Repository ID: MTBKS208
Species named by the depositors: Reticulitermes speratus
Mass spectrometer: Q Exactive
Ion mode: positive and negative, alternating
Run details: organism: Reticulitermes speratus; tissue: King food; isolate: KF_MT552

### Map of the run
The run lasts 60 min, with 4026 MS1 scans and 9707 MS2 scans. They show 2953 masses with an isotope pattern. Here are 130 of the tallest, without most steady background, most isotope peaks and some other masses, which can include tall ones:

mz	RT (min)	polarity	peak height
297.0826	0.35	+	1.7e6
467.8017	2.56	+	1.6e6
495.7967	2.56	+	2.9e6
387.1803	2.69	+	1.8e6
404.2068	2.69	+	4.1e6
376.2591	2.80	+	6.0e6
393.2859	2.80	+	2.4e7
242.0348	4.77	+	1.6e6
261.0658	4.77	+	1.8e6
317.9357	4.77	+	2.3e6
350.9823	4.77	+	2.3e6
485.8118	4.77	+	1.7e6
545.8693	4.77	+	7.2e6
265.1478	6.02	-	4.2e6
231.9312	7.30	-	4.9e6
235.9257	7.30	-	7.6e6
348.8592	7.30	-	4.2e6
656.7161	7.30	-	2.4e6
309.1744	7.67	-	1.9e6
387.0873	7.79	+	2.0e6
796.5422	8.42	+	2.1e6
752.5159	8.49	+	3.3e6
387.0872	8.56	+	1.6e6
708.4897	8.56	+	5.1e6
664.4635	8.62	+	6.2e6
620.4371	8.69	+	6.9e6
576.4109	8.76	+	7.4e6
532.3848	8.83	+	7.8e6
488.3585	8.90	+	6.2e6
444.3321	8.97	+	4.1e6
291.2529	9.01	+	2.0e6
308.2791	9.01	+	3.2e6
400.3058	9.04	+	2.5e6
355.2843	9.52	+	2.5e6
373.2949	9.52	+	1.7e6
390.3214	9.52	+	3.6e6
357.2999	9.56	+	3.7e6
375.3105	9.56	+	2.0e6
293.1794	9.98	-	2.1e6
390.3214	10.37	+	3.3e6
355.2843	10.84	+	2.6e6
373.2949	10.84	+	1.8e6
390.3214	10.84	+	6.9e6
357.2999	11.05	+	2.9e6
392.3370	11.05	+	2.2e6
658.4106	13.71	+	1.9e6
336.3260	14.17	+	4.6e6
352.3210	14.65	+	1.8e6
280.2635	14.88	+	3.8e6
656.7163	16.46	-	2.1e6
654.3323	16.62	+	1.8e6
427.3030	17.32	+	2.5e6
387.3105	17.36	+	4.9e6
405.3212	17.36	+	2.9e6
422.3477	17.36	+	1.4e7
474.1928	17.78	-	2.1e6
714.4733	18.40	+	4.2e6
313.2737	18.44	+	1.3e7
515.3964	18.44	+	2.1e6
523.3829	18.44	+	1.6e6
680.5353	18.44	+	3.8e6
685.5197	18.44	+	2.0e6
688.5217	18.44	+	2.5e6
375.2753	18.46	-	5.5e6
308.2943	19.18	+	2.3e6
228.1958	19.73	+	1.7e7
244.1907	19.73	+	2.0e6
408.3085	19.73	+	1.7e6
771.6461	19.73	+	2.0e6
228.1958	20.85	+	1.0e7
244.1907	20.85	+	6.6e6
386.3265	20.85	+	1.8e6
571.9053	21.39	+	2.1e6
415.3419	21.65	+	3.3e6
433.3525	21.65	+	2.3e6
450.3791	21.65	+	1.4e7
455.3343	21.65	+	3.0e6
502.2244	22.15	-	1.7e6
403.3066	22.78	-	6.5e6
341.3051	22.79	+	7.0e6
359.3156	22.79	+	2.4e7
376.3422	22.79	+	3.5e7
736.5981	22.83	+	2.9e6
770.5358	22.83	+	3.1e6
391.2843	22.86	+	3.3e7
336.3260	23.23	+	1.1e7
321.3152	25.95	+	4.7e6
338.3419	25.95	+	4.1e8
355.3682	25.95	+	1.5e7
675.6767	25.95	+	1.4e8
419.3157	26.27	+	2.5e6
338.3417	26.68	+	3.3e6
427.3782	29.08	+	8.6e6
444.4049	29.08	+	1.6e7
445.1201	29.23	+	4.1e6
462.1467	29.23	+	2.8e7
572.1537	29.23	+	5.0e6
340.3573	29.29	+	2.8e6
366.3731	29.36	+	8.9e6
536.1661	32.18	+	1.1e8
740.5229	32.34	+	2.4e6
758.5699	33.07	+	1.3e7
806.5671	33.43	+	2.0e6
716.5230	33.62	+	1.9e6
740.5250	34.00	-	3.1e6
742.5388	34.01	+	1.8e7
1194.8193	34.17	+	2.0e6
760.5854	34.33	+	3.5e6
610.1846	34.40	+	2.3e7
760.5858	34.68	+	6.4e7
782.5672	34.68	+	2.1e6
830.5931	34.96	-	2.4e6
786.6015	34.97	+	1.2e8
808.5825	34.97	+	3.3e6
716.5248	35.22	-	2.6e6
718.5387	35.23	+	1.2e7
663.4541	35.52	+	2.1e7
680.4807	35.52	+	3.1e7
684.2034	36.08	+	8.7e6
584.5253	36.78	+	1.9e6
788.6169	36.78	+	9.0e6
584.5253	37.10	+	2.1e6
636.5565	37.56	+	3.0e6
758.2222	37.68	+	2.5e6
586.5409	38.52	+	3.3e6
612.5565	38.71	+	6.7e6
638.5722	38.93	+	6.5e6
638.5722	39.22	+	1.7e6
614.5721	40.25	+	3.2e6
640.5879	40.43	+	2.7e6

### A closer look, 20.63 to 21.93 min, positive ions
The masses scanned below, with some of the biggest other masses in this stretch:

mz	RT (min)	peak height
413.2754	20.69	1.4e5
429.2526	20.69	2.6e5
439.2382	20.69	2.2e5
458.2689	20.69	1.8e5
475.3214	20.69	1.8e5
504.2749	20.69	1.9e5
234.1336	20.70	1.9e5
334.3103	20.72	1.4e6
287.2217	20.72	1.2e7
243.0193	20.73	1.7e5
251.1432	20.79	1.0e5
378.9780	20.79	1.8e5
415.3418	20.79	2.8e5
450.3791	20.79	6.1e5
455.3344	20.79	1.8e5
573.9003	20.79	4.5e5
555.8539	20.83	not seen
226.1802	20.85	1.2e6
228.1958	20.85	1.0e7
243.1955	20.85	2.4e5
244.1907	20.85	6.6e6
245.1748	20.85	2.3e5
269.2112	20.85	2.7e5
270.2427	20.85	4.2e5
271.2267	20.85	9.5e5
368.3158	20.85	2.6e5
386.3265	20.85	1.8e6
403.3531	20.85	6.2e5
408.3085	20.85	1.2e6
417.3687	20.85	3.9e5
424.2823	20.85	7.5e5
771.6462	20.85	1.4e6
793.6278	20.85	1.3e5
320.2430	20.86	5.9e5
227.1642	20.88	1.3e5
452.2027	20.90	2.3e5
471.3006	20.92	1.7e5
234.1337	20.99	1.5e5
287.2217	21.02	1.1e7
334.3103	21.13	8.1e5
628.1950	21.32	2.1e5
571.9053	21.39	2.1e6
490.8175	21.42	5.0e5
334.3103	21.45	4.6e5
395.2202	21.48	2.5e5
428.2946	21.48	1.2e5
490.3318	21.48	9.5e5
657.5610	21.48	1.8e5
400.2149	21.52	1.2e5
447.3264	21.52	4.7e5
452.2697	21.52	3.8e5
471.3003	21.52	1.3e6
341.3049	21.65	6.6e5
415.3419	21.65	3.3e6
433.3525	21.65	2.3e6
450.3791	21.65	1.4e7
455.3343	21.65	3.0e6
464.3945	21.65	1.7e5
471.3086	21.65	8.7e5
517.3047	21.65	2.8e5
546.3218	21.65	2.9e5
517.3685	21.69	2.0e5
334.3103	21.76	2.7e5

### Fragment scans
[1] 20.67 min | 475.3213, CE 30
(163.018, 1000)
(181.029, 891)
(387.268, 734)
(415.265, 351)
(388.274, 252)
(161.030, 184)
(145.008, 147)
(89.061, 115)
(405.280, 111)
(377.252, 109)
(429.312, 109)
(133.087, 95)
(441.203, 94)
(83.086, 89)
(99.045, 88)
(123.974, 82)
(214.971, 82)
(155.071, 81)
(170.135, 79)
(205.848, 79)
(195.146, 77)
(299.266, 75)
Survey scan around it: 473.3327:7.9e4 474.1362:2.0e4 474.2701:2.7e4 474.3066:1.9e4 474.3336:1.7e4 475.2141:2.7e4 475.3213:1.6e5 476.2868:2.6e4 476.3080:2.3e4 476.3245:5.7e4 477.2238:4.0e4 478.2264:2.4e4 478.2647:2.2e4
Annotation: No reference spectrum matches. Ranked ion formulas (unconfirmed): C32H43O3+ 0.67. Top candidate: [M+H]+ of C32H42O3. If C32H43O3+: peaks explained: 415.265 C29H35O2+, 405.280 C28H37O2+, 387.268 C28H35O+, 155.071 C8H11O3+, 99.045 C5H7O2+, 83.086 C6H11+.

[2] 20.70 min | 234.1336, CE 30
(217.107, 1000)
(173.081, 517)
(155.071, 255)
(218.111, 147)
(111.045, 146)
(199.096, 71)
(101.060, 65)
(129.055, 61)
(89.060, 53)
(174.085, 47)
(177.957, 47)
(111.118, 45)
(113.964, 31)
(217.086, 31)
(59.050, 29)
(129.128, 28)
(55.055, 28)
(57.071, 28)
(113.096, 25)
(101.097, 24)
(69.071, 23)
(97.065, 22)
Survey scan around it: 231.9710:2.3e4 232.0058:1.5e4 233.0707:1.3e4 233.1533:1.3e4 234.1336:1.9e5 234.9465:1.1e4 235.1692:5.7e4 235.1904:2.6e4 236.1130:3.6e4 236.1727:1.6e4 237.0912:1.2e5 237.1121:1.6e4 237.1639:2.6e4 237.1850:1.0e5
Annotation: The ion is C10H20NO5+.
Peak assignments:
217.107 C10H17O5+
199.096 C10H15O4+
173.081 C8H13O4+
155.071 C8H11O3+
129.055 C6H9O3+
111.118 C8H15+
111.045 C6H7O2+
101.060 C5H9O2+
89.060 C4H9O2+

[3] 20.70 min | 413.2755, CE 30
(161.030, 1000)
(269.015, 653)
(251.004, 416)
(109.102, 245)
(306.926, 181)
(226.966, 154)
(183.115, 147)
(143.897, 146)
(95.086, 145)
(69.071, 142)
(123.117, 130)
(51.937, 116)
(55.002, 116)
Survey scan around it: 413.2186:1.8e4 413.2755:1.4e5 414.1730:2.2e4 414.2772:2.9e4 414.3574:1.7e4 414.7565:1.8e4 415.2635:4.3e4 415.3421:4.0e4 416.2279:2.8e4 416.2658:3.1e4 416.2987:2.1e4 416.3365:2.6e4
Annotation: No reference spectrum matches. Formula: undetermined.

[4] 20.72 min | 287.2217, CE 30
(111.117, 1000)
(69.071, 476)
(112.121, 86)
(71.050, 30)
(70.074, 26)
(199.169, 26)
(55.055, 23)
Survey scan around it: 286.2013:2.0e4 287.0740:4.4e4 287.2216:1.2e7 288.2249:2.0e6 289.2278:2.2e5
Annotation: [M+H]+ of C16H30O4: 2,2,4-Trimethyl-1,3-pentadienol diisobutyrate, CC(C)C(=O)OCC(C)(C)C(OC(=O)C(C)C)C(C)C. Likely class: Carboxylic acids and derivatives.
Peak assignments:
111.117 C8H15+
69.071 C5H9+
Possible structures for C16H30O4 [M+H]+ (probability):
2,2,4-Trimethyl-1,3-pentadienol diisobutyrate, CC(C)C(=O)OCC(C)(C)C(OC(=O)C(C)C)C(C)C, p=0.93
not listed, p=0.07

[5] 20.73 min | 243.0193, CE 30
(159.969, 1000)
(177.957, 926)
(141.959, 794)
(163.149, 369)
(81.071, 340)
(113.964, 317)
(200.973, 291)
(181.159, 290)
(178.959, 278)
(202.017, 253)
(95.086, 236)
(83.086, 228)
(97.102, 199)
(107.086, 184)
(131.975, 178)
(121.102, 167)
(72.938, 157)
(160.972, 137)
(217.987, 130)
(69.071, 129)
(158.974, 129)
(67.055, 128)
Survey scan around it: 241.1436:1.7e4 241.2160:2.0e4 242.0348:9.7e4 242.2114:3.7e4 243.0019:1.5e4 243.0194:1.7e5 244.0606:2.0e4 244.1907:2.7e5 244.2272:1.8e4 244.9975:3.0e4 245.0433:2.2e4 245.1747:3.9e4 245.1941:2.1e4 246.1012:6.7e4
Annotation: Likely inorganic or metal-containing ion.

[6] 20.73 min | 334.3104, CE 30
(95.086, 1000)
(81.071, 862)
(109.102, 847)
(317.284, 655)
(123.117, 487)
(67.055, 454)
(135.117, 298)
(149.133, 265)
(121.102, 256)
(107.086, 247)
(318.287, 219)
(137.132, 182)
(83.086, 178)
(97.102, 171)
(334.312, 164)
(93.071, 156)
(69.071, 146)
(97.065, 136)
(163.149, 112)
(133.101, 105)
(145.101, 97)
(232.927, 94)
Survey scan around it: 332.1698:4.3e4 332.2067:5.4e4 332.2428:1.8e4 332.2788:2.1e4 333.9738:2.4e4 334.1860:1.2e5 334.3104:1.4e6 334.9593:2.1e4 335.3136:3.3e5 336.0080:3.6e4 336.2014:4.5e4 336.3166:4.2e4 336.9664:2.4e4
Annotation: The ion is C22H40NO+. Likely class: Fatty Acyls.
Peak assignments:
334.312 C22H40NO+ (precursor)
317.284 C22H37O+
163.149 C12H19+
149.133 C11H17+
145.101 C11H13+
137.132 C10H17+
135.117 C10H15+
133.101 C10H13+
123.117 C9H15+
121.102 C9H13+
109.102 C8H13+
107.086 C8H11+
97.102 C7H13+
97.065 C6H9O+
95.086 C7H11+
93.071 C7H9+
83.086 C6H11+
81.071 C6H9+
69.071 C5H9+
67.055 C5H7+

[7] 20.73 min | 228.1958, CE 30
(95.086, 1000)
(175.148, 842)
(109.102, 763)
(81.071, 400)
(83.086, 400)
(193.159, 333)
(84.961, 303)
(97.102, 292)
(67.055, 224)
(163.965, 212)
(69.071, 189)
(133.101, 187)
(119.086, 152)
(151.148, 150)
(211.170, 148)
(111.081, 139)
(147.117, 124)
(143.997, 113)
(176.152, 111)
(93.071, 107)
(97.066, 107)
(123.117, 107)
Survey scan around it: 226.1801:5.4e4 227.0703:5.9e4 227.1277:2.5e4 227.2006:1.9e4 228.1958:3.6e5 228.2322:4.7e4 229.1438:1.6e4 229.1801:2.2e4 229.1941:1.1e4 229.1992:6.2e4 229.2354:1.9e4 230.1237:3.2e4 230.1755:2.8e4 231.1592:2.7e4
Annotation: The ion is C13H26NO2+. Likely class: Fatty Acyls.
Peak assignments:
211.170 C13H23O2+
193.159 C13H21O+
175.148 C13H19+
151.148 C11H19+
147.117 C11H15+
133.101 C10H13+
123.117 C9H15+
119.086 C9H11+
111.081 C7H11O+
109.102 C8H13+
97.102 C7H13+
97.066 C6H9O+
95.086 C7H11+
93.071 C7H9+
83.086 C6H11+
81.071 C6H9+
69.071 C5H9+
67.055 C5H7+

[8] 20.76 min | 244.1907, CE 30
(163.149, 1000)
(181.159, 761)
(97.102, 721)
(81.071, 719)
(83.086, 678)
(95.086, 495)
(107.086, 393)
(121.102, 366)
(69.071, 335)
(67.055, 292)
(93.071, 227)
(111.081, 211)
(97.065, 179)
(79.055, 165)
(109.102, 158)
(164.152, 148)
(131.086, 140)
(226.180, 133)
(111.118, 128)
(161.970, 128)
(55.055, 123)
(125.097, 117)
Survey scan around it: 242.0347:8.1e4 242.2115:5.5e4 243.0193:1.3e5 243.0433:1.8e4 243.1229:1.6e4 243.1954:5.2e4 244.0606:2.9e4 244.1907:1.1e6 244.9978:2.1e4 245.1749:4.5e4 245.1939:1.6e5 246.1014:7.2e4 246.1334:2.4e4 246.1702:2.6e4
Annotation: Likely formula C13H25NO3 ([M+H]+, ion C13H26NO3+). Likely class: Fatty Acyls.
Peak assignments:
226.180 C13H24NO2+
181.159 C12H21O+
163.149 C12H19+
131.086 C10H11+
125.097 C8H13O+
121.102 C9H13+
111.118 C8H15+
111.081 C7H11O+
109.102 C8H13+
107.086 C8H11+
97.102 C7H13+
97.065 C6H9O+
95.086 C7H11+
93.071 C7H9+
83.086 C6H11+
81.071 C6H9+
79.055 C6H7+
69.071 C5H9+
67.055 C5H7+
55.055 C4H7+
Possible structures for C13H25NO3 [M+H]+ (probability):
13-amino-13-oxotridecanoic acid, NC(=O)CCCCCCCCCCCC(=O)O (in silico), p=0.13
not listed, p=0.87

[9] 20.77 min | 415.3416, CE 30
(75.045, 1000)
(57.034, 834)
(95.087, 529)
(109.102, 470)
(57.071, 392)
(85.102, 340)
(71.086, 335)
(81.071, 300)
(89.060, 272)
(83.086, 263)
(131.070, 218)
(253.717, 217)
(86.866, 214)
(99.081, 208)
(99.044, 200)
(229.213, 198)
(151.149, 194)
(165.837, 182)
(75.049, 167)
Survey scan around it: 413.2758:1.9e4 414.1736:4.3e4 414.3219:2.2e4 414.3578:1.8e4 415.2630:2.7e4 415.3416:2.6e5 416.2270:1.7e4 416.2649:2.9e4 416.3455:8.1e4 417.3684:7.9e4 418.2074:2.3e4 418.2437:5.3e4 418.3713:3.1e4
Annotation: Likely formula C24H46O5 ([M+H]+, ion C24H47O5+). Likely class: Glycerolipids.
Peak assignments:
151.149 C11H19+
131.070 C6H11O3+
109.102 C8H13+
99.081 C6H11O+
99.044 C5H7O2+
95.087 C7H11+
85.102 C6H13+
83.086 C6H11+
81.071 C6H9+
75.045 C3H7O2+
71.086 C5H11+
57.071 C4H9+
57.034 C3H5O+
Possible structures for C24H48O6 [M+H-H2O]+ (probability):
3-(2,3-Dihydroxypropoxy)-2-hydroxypropyl stearate, CCCCCCCCCCCCCCCCCC(=O)OCC(O)COCC(O)CO, p=0.11
[2-(2,3-dihydroxypropoxy)-3-hydroxypropyl] octadecanoate, CCCCCCCCCCCCCCCCCC(=O)OCC(CO)OCC(O)CO, p=0.03
not listed, p=0.86

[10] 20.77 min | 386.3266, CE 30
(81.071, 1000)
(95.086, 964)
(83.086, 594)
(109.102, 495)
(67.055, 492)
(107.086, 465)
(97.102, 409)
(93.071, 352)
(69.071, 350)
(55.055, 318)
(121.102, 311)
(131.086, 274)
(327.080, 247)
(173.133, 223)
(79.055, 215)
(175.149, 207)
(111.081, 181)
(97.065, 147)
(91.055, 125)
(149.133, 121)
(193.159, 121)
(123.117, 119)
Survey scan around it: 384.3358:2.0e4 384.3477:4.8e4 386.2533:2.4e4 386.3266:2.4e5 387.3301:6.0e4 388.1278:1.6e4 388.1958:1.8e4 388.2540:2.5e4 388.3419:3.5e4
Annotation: Best ion formula, uncertain: C22H44NO4+.
Peak assignments:
193.159 C13H21O+
175.149 C13H19+
173.133 C13H17+
149.133 C11H17+
131.086 C10H11+
123.117 C9H15+
121.102 C9H13+
111.081 C7H11O+
109.102 C8H13+
107.086 C8H11+
97.102 C7H13+
97.065 C6H9O+
95.086 C7H11+
93.071 C7H9+
91.055 C7H7+
83.086 C6H11+
81.071 C6H9+
79.055 C6H7+
69.071 C5H9+
67.055 C5H7+
55.055 C4H7+

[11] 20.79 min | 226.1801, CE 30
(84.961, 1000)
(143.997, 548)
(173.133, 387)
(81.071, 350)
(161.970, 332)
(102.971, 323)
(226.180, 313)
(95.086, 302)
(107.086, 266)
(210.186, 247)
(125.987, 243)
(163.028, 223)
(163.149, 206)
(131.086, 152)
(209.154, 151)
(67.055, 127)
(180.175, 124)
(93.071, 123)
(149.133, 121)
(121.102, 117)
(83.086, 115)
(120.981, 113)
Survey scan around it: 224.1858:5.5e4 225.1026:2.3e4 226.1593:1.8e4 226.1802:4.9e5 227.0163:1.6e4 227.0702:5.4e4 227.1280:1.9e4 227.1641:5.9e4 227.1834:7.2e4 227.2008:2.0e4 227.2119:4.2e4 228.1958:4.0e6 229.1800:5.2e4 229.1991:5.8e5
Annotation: Appears at about the same time as scan 8, and the two masses fit one molecule, C13H25NO3, as [M+H]+ there and [M+H-H2O]+ here. So this ion is probably C13H24NO2+.

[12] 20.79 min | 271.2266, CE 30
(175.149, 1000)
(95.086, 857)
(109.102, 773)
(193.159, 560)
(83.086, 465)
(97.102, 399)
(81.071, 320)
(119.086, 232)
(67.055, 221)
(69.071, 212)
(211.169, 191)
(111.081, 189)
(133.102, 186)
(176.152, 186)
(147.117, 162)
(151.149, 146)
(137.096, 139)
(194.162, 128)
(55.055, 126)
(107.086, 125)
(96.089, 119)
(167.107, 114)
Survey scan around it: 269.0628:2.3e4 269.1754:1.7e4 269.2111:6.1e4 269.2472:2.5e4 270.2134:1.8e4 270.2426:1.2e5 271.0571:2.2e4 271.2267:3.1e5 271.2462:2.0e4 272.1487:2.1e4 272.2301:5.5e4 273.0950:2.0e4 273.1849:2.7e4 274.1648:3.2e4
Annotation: Likely formula C16H30O3 ([M+H]+, ion C16H31O3+).
Peak assignments:
211.169 C13H23O2+
193.159 C13H21O+
175.149 C13H19+
151.149 C11H19+
147.117 C11H15+
137.096 C9H13O+
133.102 C10H13+
119.086 C9H11+
111.081 C7H11O+
109.102 C8H13+
107.086 C8H11+
97.102 C7H13+
95.086 C7H11+
83.086 C6H11+
81.071 C6H9+
69.071 C5H9+
67.055 C5H7+
55.055 C4H7+

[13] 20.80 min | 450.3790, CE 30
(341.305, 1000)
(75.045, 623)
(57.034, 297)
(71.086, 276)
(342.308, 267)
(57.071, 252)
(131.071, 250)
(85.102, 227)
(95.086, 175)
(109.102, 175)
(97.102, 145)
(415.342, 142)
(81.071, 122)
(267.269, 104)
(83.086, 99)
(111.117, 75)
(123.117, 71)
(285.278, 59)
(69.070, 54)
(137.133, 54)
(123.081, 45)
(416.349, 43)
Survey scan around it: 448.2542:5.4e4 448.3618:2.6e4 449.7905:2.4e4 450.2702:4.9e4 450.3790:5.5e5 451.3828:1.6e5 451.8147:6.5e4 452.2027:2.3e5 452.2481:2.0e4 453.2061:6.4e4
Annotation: [M+NH4]+ of C24H48O6; a weak lead is 3-(2,3-Dihydroxypropoxy)-2-hydroxypropyl stearate, CCCCCCCCCCCCCCCCCC(=O)OCC(O)COCC(O)CO or something close to it. Likely class: Glycerolipids.
Peak assignments:
415.342 C24H47O5+
341.305 C21H41O3+
137.133 C10H17+
131.071 C6H11O3+
123.117 C9H15+
123.081 C8H11O+
111.117 C8H15+
109.102 C8H13+
97.102 C7H13+
95.086 C7H11+
85.102 C6H13+
83.086 C6H11+
81.071 C6H9+
75.045 C3H7O2+
71.086 C5H11+
69.070 C5H9+
57.071 C4H9+
57.034 C3H5O+
Possible structures for C24H48O6 [M+NH4]+ (probability):
3-(2,3-Dihydroxypropoxy)-2-hydroxypropyl stearate, CCCCCCCCCCCCCCCCCC(=O)OCC(O)COCC(O)CO, p=0.33
CCCCCCCCCCCCCCCCCC(=O)OC(CO)COCC(O)CO, p=0.09
CC(C)CCCCCCCCCCCCCCC(=O)OCC(O)COCC(O)CO, p=0.05
[2-(2,3-dihydroxypropoxy)-3-hydroxypropyl] octadecanoate, CCCCCCCCCCCCCCCCCC(=O)OCC(CO)OCC(O)CO, p=0.03
not listed, p=0.50

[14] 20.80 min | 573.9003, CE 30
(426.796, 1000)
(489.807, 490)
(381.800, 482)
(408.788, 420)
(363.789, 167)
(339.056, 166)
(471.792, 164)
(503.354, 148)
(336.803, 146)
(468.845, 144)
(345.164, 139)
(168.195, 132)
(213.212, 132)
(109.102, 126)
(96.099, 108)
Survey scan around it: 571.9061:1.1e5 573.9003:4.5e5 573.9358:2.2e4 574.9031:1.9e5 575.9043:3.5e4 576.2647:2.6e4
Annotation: Likely inorganic or metal-containing ion.

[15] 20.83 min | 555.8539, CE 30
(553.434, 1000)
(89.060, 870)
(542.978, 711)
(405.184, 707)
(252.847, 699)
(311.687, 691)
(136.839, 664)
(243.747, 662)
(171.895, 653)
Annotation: Likely inorganic or metal-containing ion.

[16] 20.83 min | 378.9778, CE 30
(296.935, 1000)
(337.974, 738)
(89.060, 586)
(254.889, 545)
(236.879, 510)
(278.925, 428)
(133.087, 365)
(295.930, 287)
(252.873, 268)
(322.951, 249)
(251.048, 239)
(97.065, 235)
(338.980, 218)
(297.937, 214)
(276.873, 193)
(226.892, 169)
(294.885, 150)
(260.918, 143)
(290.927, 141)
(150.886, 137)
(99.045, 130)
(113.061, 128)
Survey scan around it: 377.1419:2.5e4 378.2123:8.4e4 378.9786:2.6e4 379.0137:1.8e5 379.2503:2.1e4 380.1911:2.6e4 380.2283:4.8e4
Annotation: Likely inorganic or metal-containing ion. The spectrum may be mixed.

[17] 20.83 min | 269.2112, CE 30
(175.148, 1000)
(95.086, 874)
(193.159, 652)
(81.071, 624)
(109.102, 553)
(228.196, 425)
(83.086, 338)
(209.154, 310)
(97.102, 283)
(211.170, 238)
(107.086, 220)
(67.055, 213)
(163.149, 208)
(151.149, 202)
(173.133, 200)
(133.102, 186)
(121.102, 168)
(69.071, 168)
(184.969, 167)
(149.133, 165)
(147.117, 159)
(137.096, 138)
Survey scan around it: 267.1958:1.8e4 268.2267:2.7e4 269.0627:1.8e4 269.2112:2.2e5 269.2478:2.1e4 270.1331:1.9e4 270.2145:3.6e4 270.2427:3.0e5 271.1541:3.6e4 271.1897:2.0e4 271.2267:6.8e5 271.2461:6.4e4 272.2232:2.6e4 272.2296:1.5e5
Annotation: Best ion formula, uncertain: C16H29O3+.
Peak assignments:
211.170 C13H23O2+
209.154 C13H21O2+
193.159 C13H21O+
175.148 C13H19+
173.133 C13H17+
163.149 C12H19+
151.149 C11H19+
149.133 C11H17+
147.117 C11H15+
137.096 C9H13O+
133.102 C10H13+
121.102 C9H13+
109.102 C8H13+
107.086 C8H11+
97.102 C7H13+
95.086 C7H11+
83.086 C6H11+
81.071 C6H9+
69.071 C5H9+
67.055 C5H7+

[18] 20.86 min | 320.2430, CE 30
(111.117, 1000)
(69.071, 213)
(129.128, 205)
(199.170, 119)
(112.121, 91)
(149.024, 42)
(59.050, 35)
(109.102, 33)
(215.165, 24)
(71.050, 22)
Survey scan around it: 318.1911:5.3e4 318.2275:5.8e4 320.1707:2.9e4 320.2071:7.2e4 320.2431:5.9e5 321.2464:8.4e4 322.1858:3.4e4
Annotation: Likely formula C16H30O5 ([M+NH4]+, ion C16H34NO5+).
Peak assignments:
199.170 C12H23O2+
129.128 C8H17O+
111.117 C8H15+
69.071 C5H9+

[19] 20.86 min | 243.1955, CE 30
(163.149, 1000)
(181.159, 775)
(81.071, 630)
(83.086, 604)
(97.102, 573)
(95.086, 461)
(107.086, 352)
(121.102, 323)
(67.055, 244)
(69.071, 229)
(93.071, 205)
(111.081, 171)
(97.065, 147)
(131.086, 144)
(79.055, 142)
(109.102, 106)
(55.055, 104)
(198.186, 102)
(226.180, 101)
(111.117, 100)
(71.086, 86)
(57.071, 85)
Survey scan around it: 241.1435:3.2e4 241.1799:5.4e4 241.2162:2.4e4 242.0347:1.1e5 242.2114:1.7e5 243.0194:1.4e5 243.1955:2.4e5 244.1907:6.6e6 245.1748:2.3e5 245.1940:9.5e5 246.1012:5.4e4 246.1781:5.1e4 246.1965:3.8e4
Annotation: The ion is C14H27O3+.
Peak assignments:
181.159 C12H21O+
163.149 C12H19+
131.086 C10H11+
121.102 C9H13+
111.117 C8H15+
111.081 C7H11O+
109.102 C8H13+
107.086 C8H11+
97.102 C7H13+
97.065 C6H9O+
95.086 C7H11+
93.071 C7H9+
83.086 C6H11+
81.071 C6H9+
79.055 C6H7+
71.086 C5H11+
69.071 C5H9+
67.055 C5H7+
57.071 C4H9+
55.055 C4H7+

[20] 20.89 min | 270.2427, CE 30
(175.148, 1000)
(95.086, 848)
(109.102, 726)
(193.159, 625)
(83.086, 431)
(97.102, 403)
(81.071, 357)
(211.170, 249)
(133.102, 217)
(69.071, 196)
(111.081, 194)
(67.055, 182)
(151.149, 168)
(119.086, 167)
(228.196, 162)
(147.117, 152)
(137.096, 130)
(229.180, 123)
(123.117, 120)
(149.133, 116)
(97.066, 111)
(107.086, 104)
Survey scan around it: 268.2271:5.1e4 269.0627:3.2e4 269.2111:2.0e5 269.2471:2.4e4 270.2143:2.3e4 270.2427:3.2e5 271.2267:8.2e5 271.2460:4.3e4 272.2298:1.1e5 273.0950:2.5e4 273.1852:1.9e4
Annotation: The ion is C16H32NO2+.
Peak assignments:
228.196 C13H26NO2+
211.170 C13H23O2+
193.159 C13H21O+
175.148 C13H19+
151.149 C11H19+
147.117 C11H15+
137.096 C9H13O+
133.102 C10H13+
123.117 C9H15+
119.086 C9H11+
111.081 C7H11O+
109.102 C8H13+
107.086 C8H11+
97.102 C7H13+
97.066 C6H9O+
95.086 C7H11+
83.086 C6H11+
81.071 C6H9+
69.071 C5H9+
67.055 C5H7+

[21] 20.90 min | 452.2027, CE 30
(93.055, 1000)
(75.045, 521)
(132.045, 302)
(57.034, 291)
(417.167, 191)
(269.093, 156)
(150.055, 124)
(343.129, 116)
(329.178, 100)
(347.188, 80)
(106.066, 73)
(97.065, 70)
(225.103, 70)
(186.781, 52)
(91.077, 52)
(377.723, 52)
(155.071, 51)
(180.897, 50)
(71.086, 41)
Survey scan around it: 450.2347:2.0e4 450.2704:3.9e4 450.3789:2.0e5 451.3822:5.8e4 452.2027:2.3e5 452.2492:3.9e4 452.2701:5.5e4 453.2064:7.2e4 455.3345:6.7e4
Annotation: Likely formula C21H26N2O8 ([M+NH4]+, ion C21H30N3O8+). Likely class: Benzene and substituted derivatives.
Peak assignments:
417.167 C21H25N2O7+
225.103 C14H13N2O+
155.071 C8H11O3+
150.055 C8H8NO2+
132.045 C8H6NO+
106.066 C7H8N+
97.065 C6H9O+
93.055 C3H9O3+
91.077 C4H11O2+
75.045 C3H7O2+
71.086 C5H11+
57.034 C3H5O+
Possible structures for C21H26N2O8 [M+NH4]+ (probability):
O=C(Nc1ccc(Cc2ccc(NC(=O)OCC(O)CO)cc2)cc1)OCC(O)CO (in silico), p=0.21
O=C(Nc1ccc(Cc2ccc(NC(=O)OC(CO)CO)cc2)cc1)OC(CO)CO, p=0.06
not listed, p=0.73

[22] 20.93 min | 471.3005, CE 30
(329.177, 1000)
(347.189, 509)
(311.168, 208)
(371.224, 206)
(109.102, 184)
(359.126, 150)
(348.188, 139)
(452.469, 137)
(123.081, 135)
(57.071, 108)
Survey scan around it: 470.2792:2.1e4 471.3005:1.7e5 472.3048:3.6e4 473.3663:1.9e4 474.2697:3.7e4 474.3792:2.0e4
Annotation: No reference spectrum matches. Formula: undetermined.

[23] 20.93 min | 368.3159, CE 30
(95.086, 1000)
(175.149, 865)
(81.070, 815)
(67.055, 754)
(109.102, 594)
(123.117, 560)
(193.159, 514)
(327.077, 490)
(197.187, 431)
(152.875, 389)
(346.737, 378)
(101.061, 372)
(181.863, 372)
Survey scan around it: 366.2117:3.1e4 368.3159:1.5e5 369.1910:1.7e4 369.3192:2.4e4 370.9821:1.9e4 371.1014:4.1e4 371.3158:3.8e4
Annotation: Best ion formula, uncertain: C22H42NO3+.
Peak assignments:
193.159 C13H21O+
175.149 C13H19+
123.117 C9H15+
109.102 C8H13+
101.061 C5H9O2+
95.086 C7H11+
81.070 C6H9+
67.055 C5H7+

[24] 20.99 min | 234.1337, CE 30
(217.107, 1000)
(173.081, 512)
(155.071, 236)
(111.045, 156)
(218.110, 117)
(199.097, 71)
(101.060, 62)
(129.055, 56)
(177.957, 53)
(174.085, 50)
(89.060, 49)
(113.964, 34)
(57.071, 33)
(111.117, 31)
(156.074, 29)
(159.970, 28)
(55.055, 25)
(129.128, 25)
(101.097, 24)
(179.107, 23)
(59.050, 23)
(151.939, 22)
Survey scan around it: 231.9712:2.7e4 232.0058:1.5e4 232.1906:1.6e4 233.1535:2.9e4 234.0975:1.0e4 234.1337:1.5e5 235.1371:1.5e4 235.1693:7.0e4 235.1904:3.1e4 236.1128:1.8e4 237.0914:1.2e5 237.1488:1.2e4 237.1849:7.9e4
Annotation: The ion is C10H20NO5+.
Peak assignments:
217.107 C10H17O5+
199.097 C10H15O4+
173.081 C8H13O4+
155.071 C8H11O3+
129.055 C6H9O3+
111.045 C6H7O2+
101.060 C5H9O2+
89.060 C4H9O2+

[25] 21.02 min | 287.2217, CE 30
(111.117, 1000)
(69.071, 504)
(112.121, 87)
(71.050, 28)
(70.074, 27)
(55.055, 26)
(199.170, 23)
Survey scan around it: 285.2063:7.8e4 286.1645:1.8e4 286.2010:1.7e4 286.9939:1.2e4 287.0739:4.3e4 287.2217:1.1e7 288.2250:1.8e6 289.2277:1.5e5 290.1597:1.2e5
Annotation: [M+H]+ of C16H30O4: 2,2,4-Trimethyl-1,3-pentadienol diisobutyrate, CC(C)C(=O)OCC(C)(C)C(OC(=O)C(C)C)C(C)C. Likely class: Carboxylic acids and derivatives.
Peak assignments:
111.117 C8H15+
69.071 C5H9+
Possible structures for C16H30O4 [M+H]+ (probability):
2,2,4-Trimethyl-1,3-pentadienol diisobutyrate, CC(C)C(=O)OCC(C)(C)C(OC(=O)C(C)C)C(C)C, p=0.93
not listed, p=0.07

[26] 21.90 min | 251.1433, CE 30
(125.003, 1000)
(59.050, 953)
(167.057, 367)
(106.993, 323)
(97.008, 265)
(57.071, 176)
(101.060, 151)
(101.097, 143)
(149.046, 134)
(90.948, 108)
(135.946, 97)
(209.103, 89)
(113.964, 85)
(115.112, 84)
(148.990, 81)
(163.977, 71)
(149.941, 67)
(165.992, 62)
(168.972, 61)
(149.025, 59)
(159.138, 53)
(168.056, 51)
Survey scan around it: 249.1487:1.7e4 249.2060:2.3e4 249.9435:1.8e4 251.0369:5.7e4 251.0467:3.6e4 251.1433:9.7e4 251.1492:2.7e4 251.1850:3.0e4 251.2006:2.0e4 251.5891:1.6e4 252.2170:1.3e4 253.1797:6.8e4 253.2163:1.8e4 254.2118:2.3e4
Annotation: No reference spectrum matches. Formula: undetermined. The spectrum may be mixed.

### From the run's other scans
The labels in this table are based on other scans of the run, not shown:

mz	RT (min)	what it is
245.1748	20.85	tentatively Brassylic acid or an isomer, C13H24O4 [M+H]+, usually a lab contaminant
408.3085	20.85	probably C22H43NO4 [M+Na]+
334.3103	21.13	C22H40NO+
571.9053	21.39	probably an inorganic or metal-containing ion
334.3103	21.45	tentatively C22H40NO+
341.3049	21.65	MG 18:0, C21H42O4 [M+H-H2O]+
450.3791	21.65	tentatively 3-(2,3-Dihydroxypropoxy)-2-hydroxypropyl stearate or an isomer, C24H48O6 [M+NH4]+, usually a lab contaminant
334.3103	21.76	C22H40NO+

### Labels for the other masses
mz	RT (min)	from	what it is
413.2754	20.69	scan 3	unknown
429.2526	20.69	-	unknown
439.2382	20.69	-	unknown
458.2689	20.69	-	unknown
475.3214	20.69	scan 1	unknown
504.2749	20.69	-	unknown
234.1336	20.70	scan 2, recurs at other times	C10H20NO5+ (perhaps background, or a peak's tail)
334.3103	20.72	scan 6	C22H40NO+
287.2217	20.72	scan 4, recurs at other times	2,2,4-Trimethyl-1,3-pentadienol diisobutyrate, C16H30O4 [M+H]+, usually a lab contaminant (perhaps background, or a peak's tail)
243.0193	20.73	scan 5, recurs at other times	probably an inorganic or metal-containing ion (perhaps background, or a peak's tail)
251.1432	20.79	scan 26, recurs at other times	unknown (perhaps background, or a peak's tail)
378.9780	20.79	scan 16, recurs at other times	probably an inorganic or metal-containing ion (perhaps background, or a peak's tail)
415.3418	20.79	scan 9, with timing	probably [M+H-H2O]+ of the molecule that gives 450.3791 (C24H48O6), usually a lab contaminant
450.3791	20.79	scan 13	tentatively 3-(2,3-Dihydroxypropoxy)-2-hydroxypropyl stearate or an isomer, C24H48O6 [M+NH4]+, usually a lab contaminant
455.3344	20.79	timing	probably [M+Na]+ of the molecule that gives 450.3791 (C24H48O6), usually a lab contaminant
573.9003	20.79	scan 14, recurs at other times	probably an inorganic or metal-containing ion (perhaps background, or a peak's tail)
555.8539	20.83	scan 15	probably an inorganic or metal-containing ion (not in the survey scan, so doubtful)
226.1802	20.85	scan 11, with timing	probably [M+H-H2O]+ of the molecule that gives 244.1907 (C13H25NO3)
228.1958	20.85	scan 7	C13H26NO2+
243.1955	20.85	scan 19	C14H27O3+
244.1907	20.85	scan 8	probably C13H25NO3 [M+H]+
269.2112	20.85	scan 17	tentatively C16H29O3+
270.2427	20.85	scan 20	C16H32NO2+
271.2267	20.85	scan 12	probably C16H30O3 [M+H]+
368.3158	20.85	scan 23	tentatively C22H42NO3+
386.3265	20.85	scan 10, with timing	probably [M+H]+ of the molecule that gives 408.3085 (C22H43NO4)
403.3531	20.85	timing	probably [M+NH4]+ of the molecule that gives 408.3085 (C22H43NO4)
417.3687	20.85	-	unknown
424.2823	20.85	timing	probably [M+K]+ of the molecule that gives 408.3085 (C22H43NO4)
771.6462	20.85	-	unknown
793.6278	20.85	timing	probably [2M+Na]+ of the molecule that gives 408.3085 (C22H43NO4)
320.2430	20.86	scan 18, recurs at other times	probably C16H30O5 [M+NH4]+ (perhaps background, or a peak's tail)
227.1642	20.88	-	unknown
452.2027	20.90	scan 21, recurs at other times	probably C21H26N2O8 [M+NH4]+ (perhaps background, or a peak's tail)
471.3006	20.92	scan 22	unknown
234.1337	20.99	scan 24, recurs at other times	C10H20NO5+ (perhaps background, or a peak's tail)
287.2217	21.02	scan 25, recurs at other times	2,2,4-Trimethyl-1,3-pentadienol diisobutyrate, C16H30O4 [M+H]+, usually a lab contaminant (perhaps background, or a peak's tail)
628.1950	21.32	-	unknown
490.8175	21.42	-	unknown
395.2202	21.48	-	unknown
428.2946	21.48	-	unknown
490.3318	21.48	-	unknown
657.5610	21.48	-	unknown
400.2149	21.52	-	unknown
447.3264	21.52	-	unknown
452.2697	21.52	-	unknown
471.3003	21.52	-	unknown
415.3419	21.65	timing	probably [M+H-H2O]+ of the molecule that gives 450.3791 (C24H48O6), usually a lab contaminant
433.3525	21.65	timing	probably [M+H]+ of the molecule that gives 450.3791 (C24H48O6), usually a lab contaminant
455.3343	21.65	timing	probably [M+Na]+ of the molecule that gives 450.3791 (C24H48O6), usually a lab contaminant
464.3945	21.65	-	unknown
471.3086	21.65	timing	probably [M+K]+ of the molecule that gives 450.3791 (C24H48O6), usually a lab contaminant
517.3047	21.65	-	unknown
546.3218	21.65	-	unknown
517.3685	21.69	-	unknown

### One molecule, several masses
- At 20.79 min, 3 masses probably come from one molecule, tentatively 3-(2,3-Dihydroxypropoxy)-2-hydroxypropyl stearate or an isomer (C24H48O6), usually a lab contaminant: 450.3791 [M+NH4]+, 455.3344 [M+Na]+ and 415.3418 [M+H-H2O]+.
- At 20.85 min, 2 masses probably come from one molecule, C13H25NO3: 244.1907 [M+H]+ and 226.1802 [M+H-H2O]+.
- At 20.85 min, 5 masses probably come from one molecule, C22H43NO4: 408.3085 [M+Na]+, 386.3265 [M+H]+, 403.3531 [M+NH4]+, 424.2823 [M+K]+ and 793.6278 [2M+Na]+.
- At 21.65 min, 5 masses probably come from one molecule, tentatively 3-(2,3-Dihydroxypropoxy)-2-hydroxypropyl stearate or an isomer (C24H48O6), usually a lab contaminant: 450.3791 [M+NH4]+, 433.3525 [M+H]+, 455.3343 [M+Na]+, 471.3086 [M+K]+ and 415.3419 [M+H-H2O]+.